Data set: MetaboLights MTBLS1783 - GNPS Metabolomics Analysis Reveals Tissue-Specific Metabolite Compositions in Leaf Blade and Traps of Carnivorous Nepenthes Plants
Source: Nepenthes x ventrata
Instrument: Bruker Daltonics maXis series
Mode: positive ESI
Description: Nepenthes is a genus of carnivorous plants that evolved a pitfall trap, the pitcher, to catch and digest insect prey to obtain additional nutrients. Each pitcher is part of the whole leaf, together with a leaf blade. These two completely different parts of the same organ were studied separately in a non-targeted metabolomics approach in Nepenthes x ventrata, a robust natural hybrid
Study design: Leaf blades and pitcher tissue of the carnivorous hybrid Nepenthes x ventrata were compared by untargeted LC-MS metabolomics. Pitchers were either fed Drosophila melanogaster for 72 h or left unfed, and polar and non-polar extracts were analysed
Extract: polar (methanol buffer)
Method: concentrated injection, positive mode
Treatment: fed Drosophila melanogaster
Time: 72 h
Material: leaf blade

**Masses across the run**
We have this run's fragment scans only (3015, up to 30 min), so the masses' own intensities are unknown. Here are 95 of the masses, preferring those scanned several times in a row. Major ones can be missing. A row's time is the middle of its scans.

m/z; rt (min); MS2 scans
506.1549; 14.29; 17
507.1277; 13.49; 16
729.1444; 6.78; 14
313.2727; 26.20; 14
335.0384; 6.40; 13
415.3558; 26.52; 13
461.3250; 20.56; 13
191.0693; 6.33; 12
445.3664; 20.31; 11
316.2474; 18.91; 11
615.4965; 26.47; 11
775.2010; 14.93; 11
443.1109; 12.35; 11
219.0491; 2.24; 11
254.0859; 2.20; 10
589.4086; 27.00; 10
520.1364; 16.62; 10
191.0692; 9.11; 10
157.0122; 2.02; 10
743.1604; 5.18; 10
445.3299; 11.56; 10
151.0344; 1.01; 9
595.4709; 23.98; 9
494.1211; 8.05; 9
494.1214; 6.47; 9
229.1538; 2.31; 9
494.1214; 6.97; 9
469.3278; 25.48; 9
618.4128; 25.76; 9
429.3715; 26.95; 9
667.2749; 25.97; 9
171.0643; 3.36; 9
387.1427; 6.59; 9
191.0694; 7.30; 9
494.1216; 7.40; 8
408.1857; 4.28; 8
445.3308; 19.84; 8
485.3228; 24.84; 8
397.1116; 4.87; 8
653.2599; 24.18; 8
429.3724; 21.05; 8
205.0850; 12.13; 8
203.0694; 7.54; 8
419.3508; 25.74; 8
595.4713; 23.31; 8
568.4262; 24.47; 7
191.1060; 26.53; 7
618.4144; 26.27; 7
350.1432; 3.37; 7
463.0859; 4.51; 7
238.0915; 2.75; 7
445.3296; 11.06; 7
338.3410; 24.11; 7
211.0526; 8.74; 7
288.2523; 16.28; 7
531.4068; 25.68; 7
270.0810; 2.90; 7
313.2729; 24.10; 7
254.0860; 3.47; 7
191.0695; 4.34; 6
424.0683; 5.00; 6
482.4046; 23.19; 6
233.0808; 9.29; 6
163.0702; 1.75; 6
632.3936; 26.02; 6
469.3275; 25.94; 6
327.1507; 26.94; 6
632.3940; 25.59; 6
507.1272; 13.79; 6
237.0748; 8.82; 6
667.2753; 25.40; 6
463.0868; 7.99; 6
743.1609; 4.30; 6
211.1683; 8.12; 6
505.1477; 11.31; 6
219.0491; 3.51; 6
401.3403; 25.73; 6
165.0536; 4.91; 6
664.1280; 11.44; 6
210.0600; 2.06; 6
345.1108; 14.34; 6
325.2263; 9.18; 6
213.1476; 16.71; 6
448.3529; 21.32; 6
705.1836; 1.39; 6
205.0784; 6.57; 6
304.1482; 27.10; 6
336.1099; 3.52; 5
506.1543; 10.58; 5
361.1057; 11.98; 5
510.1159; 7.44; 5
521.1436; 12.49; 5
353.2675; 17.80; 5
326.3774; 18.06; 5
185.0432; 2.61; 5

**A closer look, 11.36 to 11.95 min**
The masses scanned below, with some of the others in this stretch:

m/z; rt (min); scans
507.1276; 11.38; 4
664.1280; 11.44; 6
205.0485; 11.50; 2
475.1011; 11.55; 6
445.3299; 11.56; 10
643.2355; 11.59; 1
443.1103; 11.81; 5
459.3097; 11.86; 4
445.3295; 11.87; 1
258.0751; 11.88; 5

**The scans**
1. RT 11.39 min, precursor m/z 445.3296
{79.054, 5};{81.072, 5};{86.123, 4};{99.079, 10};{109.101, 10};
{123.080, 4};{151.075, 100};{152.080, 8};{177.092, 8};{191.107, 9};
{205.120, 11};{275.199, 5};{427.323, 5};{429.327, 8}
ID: Peaks explained: 191.107 C12H15O2+, 151.075 C9H11O2+, 109.101 C8H13+, 99.079 C6H11O+. Likely formula C28H44O4 ([M+H]+, ion C28H45O4+). Likely class: Prenol lipids.

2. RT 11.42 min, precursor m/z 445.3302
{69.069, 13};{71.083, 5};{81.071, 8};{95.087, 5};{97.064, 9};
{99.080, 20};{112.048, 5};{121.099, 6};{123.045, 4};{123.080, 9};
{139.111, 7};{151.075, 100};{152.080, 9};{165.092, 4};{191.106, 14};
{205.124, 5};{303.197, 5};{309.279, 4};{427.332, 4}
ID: Likely formula C28H44O4 ([M+H]+, ion C28H45O4+).

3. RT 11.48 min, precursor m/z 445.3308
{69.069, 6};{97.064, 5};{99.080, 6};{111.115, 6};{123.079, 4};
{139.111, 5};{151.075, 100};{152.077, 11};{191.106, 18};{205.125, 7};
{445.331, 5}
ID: Fragment formulas: 191.106 C12H15O2+, 151.075 C9H11O2+, 69.069 C5H9+. Best ion formula, uncertain: C28H45O4+. Likely class: Prenol lipids.

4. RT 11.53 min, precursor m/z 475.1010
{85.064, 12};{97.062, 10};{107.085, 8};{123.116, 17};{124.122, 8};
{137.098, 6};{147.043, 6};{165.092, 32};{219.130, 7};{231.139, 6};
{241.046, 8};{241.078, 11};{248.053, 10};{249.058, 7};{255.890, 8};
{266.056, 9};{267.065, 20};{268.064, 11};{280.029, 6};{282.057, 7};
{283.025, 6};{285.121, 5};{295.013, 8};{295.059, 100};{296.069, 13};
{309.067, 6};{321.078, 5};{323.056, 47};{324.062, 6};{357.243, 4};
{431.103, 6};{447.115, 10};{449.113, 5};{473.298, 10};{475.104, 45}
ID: Best ion formula, uncertain: C26H19O9+.

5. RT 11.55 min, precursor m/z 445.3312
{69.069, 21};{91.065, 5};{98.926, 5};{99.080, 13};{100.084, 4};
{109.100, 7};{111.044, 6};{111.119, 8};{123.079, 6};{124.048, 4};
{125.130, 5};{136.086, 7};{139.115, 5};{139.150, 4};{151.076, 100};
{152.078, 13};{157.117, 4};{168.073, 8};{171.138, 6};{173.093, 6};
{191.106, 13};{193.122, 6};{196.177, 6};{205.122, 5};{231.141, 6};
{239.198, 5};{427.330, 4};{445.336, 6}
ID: Ion formula C28H45O4+; adduct and structure open. This scan alone may not settle the call.

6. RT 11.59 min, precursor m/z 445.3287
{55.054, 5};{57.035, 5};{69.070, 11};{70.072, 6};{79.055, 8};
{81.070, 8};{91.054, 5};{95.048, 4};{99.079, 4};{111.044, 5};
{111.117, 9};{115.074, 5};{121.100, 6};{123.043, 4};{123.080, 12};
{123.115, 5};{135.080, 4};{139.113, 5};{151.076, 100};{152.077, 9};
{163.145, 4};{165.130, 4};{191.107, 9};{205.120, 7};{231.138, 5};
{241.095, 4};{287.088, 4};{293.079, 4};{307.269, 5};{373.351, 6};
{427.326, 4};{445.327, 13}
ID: Best ion formula, uncertain: C28H45O4+.

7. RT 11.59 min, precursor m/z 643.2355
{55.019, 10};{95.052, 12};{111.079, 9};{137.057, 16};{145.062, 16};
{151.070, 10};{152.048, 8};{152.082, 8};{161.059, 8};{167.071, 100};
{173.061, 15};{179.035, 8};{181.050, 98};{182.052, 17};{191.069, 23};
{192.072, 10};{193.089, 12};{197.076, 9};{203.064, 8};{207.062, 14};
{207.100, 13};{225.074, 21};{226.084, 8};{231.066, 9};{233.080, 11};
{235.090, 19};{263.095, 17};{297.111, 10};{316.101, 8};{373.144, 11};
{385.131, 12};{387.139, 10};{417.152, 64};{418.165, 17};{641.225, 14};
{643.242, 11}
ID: Likely formula C33H38O13 ([M+H]+, ion C33H39O13+).

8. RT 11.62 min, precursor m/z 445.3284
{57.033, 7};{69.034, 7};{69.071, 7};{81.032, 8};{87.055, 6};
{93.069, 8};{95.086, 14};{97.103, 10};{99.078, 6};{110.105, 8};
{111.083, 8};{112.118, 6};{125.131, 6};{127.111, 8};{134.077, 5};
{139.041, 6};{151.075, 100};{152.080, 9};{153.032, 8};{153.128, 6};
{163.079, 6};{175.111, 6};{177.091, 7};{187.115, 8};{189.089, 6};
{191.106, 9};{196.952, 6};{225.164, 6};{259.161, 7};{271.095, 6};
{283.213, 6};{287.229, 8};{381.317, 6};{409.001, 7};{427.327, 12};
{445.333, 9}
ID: Best ion formula, uncertain: C28H45O4+. This scan alone may not settle the call.

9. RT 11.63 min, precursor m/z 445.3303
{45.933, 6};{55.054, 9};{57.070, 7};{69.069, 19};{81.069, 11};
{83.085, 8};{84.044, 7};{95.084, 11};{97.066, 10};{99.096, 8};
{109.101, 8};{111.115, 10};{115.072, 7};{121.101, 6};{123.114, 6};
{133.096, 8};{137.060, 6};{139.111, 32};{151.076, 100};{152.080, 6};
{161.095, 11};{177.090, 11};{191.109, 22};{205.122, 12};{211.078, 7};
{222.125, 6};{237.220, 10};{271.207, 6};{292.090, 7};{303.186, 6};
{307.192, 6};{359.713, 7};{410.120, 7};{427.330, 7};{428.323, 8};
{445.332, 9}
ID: Best ion formula, uncertain: C28H45O4+. Likely class: Prenol lipids.

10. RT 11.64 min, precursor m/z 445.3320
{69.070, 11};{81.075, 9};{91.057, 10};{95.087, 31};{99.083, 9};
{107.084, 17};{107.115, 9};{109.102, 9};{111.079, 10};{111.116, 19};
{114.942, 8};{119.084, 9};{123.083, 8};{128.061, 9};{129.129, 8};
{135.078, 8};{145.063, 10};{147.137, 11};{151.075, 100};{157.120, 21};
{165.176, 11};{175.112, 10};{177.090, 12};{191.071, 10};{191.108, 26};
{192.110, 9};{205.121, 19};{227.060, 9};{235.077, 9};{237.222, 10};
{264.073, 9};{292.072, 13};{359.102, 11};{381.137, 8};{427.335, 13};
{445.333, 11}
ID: Low-mass fragments fit 147.137 C8H19O2+, 111.116 C8H15+, 69.070 C5H9+.

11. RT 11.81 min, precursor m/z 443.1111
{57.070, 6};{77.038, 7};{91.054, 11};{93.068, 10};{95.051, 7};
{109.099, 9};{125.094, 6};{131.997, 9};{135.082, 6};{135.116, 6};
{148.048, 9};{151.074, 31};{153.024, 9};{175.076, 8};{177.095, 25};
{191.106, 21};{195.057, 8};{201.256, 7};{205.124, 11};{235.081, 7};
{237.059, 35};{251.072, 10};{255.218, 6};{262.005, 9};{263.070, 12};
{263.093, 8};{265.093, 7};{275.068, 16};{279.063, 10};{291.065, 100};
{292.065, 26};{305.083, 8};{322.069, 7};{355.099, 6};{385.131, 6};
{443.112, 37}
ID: Low-mass fragments fit 135.116 C10H15+, 91.054 C7H7+, 57.070 C4H9+.

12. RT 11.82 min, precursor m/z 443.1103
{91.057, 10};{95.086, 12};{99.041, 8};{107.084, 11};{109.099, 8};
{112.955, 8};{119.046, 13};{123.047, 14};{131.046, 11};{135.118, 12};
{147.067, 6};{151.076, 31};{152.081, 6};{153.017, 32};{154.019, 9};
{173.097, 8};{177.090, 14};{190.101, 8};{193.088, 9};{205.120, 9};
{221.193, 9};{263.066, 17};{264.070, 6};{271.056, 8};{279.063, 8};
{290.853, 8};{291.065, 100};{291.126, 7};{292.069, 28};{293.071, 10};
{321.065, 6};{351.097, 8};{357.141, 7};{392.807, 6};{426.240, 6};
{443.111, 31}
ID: Low-mass fragments fit 151.076 C9H11O2+, 95.086 C7H11+.

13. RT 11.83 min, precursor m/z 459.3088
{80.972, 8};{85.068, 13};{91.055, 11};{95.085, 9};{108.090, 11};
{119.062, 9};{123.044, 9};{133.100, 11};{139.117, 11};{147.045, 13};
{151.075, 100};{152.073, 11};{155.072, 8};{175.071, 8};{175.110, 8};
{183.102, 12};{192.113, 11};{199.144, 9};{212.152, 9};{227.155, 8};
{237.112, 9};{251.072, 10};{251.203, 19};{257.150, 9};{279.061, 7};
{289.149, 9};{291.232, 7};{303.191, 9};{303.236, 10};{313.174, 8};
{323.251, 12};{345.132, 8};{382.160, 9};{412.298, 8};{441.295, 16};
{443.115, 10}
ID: Best ion formula, uncertain: C28H43O5+.

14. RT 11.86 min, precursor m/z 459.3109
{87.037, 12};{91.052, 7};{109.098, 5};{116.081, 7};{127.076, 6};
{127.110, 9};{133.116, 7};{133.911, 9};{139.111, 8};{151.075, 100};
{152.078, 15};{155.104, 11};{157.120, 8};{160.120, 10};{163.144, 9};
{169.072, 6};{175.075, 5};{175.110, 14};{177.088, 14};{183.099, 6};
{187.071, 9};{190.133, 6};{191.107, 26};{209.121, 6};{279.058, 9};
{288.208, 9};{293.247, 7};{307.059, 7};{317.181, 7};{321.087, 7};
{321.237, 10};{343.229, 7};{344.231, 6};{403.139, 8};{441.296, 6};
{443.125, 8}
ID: Best ion formula, uncertain: C28H43O5+. This scan alone may not settle the call.

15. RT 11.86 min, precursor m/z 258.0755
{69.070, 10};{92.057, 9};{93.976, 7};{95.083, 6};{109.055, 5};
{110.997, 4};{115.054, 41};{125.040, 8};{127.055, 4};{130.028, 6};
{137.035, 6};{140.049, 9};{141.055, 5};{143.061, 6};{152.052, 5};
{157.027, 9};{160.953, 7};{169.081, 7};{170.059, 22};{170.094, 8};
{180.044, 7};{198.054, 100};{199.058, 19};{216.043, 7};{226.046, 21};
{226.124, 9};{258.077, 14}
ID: Fragment formulas: 198.054 C12H8NO2+, 170.059 C11H8NO+, 115.054 C9H7+. Likely formula C14H11NO4 ([M+H]+, ion C14H12NO4+).

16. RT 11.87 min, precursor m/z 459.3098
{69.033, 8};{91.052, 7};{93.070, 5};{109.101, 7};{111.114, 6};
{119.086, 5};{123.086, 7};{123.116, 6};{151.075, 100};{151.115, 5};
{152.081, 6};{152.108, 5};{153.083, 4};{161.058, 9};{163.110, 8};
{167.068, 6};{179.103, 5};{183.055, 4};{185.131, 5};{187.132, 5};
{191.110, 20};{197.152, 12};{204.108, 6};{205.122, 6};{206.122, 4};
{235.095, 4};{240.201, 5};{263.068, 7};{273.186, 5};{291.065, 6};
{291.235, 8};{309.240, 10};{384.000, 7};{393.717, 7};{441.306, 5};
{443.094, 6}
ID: Best ion formula, uncertain: C28H43O5+.

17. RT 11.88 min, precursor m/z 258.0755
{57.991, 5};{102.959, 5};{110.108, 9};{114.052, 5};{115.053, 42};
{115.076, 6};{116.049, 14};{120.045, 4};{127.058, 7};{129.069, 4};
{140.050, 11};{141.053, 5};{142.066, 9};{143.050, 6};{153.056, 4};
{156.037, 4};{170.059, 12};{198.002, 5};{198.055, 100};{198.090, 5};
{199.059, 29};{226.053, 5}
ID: Likely formula C14H11NO4 ([M+H]+, ion C14H12NO4+). This scan alone may not settle the call.

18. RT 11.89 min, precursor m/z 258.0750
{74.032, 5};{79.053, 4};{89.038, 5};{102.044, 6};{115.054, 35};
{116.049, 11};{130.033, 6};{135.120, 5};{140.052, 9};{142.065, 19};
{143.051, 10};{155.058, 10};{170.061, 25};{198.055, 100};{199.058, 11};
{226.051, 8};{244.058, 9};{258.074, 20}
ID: Likely formula C14H11NO4 ([M+H]+, ion C14H12NO4+). This scan alone may not settle the call.

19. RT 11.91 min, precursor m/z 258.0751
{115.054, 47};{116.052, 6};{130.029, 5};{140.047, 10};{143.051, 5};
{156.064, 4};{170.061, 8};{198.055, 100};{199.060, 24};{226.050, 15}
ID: Assigned ions: 226.050 C13H8NO3+, 198.055 C12H8NO2+, 115.054 C9H7+. Likely formula C14H11NO4 ([M+H]+, ion C14H12NO4+).

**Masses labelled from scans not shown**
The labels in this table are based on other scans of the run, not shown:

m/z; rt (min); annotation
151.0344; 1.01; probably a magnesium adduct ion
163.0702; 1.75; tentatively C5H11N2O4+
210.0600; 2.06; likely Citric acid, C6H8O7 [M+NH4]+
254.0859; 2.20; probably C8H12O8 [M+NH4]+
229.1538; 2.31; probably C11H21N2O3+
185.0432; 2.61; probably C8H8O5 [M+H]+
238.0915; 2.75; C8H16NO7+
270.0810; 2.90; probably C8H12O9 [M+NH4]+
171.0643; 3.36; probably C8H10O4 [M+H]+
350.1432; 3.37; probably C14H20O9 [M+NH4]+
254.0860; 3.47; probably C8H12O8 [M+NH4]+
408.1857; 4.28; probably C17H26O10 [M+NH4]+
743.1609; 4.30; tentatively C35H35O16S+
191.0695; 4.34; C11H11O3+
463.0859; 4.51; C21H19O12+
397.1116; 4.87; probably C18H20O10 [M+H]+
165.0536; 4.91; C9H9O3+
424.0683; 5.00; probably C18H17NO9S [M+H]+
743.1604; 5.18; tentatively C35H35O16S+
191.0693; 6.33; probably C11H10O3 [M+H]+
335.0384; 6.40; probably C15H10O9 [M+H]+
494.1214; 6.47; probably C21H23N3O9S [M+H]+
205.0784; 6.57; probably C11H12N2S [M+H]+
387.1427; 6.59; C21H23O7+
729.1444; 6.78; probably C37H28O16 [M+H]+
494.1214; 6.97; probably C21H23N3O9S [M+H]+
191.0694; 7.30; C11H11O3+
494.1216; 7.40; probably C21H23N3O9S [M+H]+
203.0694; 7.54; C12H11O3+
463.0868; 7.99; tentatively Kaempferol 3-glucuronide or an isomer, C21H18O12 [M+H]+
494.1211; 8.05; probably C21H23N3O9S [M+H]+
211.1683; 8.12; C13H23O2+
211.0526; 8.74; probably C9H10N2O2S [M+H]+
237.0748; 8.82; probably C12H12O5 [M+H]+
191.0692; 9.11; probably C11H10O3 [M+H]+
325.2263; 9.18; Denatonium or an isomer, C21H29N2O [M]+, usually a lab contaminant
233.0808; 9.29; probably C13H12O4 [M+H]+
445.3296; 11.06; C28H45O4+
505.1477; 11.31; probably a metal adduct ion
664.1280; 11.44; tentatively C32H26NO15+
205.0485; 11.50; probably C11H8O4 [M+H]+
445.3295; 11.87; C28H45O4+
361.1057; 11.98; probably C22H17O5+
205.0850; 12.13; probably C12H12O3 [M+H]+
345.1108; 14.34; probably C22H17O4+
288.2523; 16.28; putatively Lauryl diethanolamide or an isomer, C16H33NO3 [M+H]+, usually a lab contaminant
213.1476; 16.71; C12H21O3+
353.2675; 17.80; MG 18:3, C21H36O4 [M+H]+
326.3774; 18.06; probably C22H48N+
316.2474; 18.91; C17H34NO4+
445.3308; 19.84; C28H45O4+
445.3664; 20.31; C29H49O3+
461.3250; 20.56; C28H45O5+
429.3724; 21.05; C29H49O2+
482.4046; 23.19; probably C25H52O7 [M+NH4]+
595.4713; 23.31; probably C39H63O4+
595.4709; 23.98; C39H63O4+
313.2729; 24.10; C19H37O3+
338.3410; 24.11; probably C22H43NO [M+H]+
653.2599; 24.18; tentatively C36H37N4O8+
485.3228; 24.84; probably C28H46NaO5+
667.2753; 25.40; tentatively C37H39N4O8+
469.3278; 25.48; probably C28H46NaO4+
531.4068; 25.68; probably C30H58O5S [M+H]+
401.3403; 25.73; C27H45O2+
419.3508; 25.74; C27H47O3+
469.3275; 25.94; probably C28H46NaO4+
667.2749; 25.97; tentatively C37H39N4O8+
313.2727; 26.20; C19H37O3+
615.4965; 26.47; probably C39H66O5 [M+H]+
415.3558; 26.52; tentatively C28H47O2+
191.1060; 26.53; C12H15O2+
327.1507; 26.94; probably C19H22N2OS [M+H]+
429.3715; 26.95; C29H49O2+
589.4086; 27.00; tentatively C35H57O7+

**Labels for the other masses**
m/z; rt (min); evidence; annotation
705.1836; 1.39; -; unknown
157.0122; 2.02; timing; probably [M+H-2H2O]+ of the molecule that gives 210.0600 (likely Citric acid)
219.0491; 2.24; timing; probably [M+H-H2O]+ of the molecule that gives 254.0859 (C8H12O8)
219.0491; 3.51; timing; probably [M+H-H2O]+ of the molecule that gives 254.0860 (C8H12O8)
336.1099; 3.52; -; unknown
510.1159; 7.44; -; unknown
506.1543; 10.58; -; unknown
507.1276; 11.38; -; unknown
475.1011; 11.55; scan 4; tentatively C26H19O9+
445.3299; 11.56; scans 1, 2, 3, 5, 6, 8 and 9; probably C28H44O4 [M+H]+
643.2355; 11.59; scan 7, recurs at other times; probably C33H38O13 [M+H]+ (perhaps background, or a peak's tail)
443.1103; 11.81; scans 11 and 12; unknown
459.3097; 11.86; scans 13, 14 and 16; tentatively C28H43O5+
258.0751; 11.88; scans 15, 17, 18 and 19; probably C14H11NO4 [M+H]+
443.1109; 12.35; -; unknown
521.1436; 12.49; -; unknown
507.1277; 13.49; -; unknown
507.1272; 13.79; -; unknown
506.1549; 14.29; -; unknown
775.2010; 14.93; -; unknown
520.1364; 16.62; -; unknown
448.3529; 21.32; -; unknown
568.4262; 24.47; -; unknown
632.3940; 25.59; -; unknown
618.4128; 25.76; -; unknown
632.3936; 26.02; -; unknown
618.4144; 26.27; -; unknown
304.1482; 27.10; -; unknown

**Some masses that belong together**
- At 2.06 min, 2 masses probably come from one molecule, likely Citric acid (C6H8O7): 210.0600 [M+NH4]+ and 157.0122 [M+H-2H2O]+.
- At 2.20 min, 2 masses probably come from one molecule, C8H12O8: 254.0859 [M+NH4]+ and 219.0491 [M+H-H2O]+.
- At 3.47 min, 2 masses probably come from one molecule, C8H12O8: 254.0860 [M+NH4]+ and 219.0491 [M+H-H2O]+.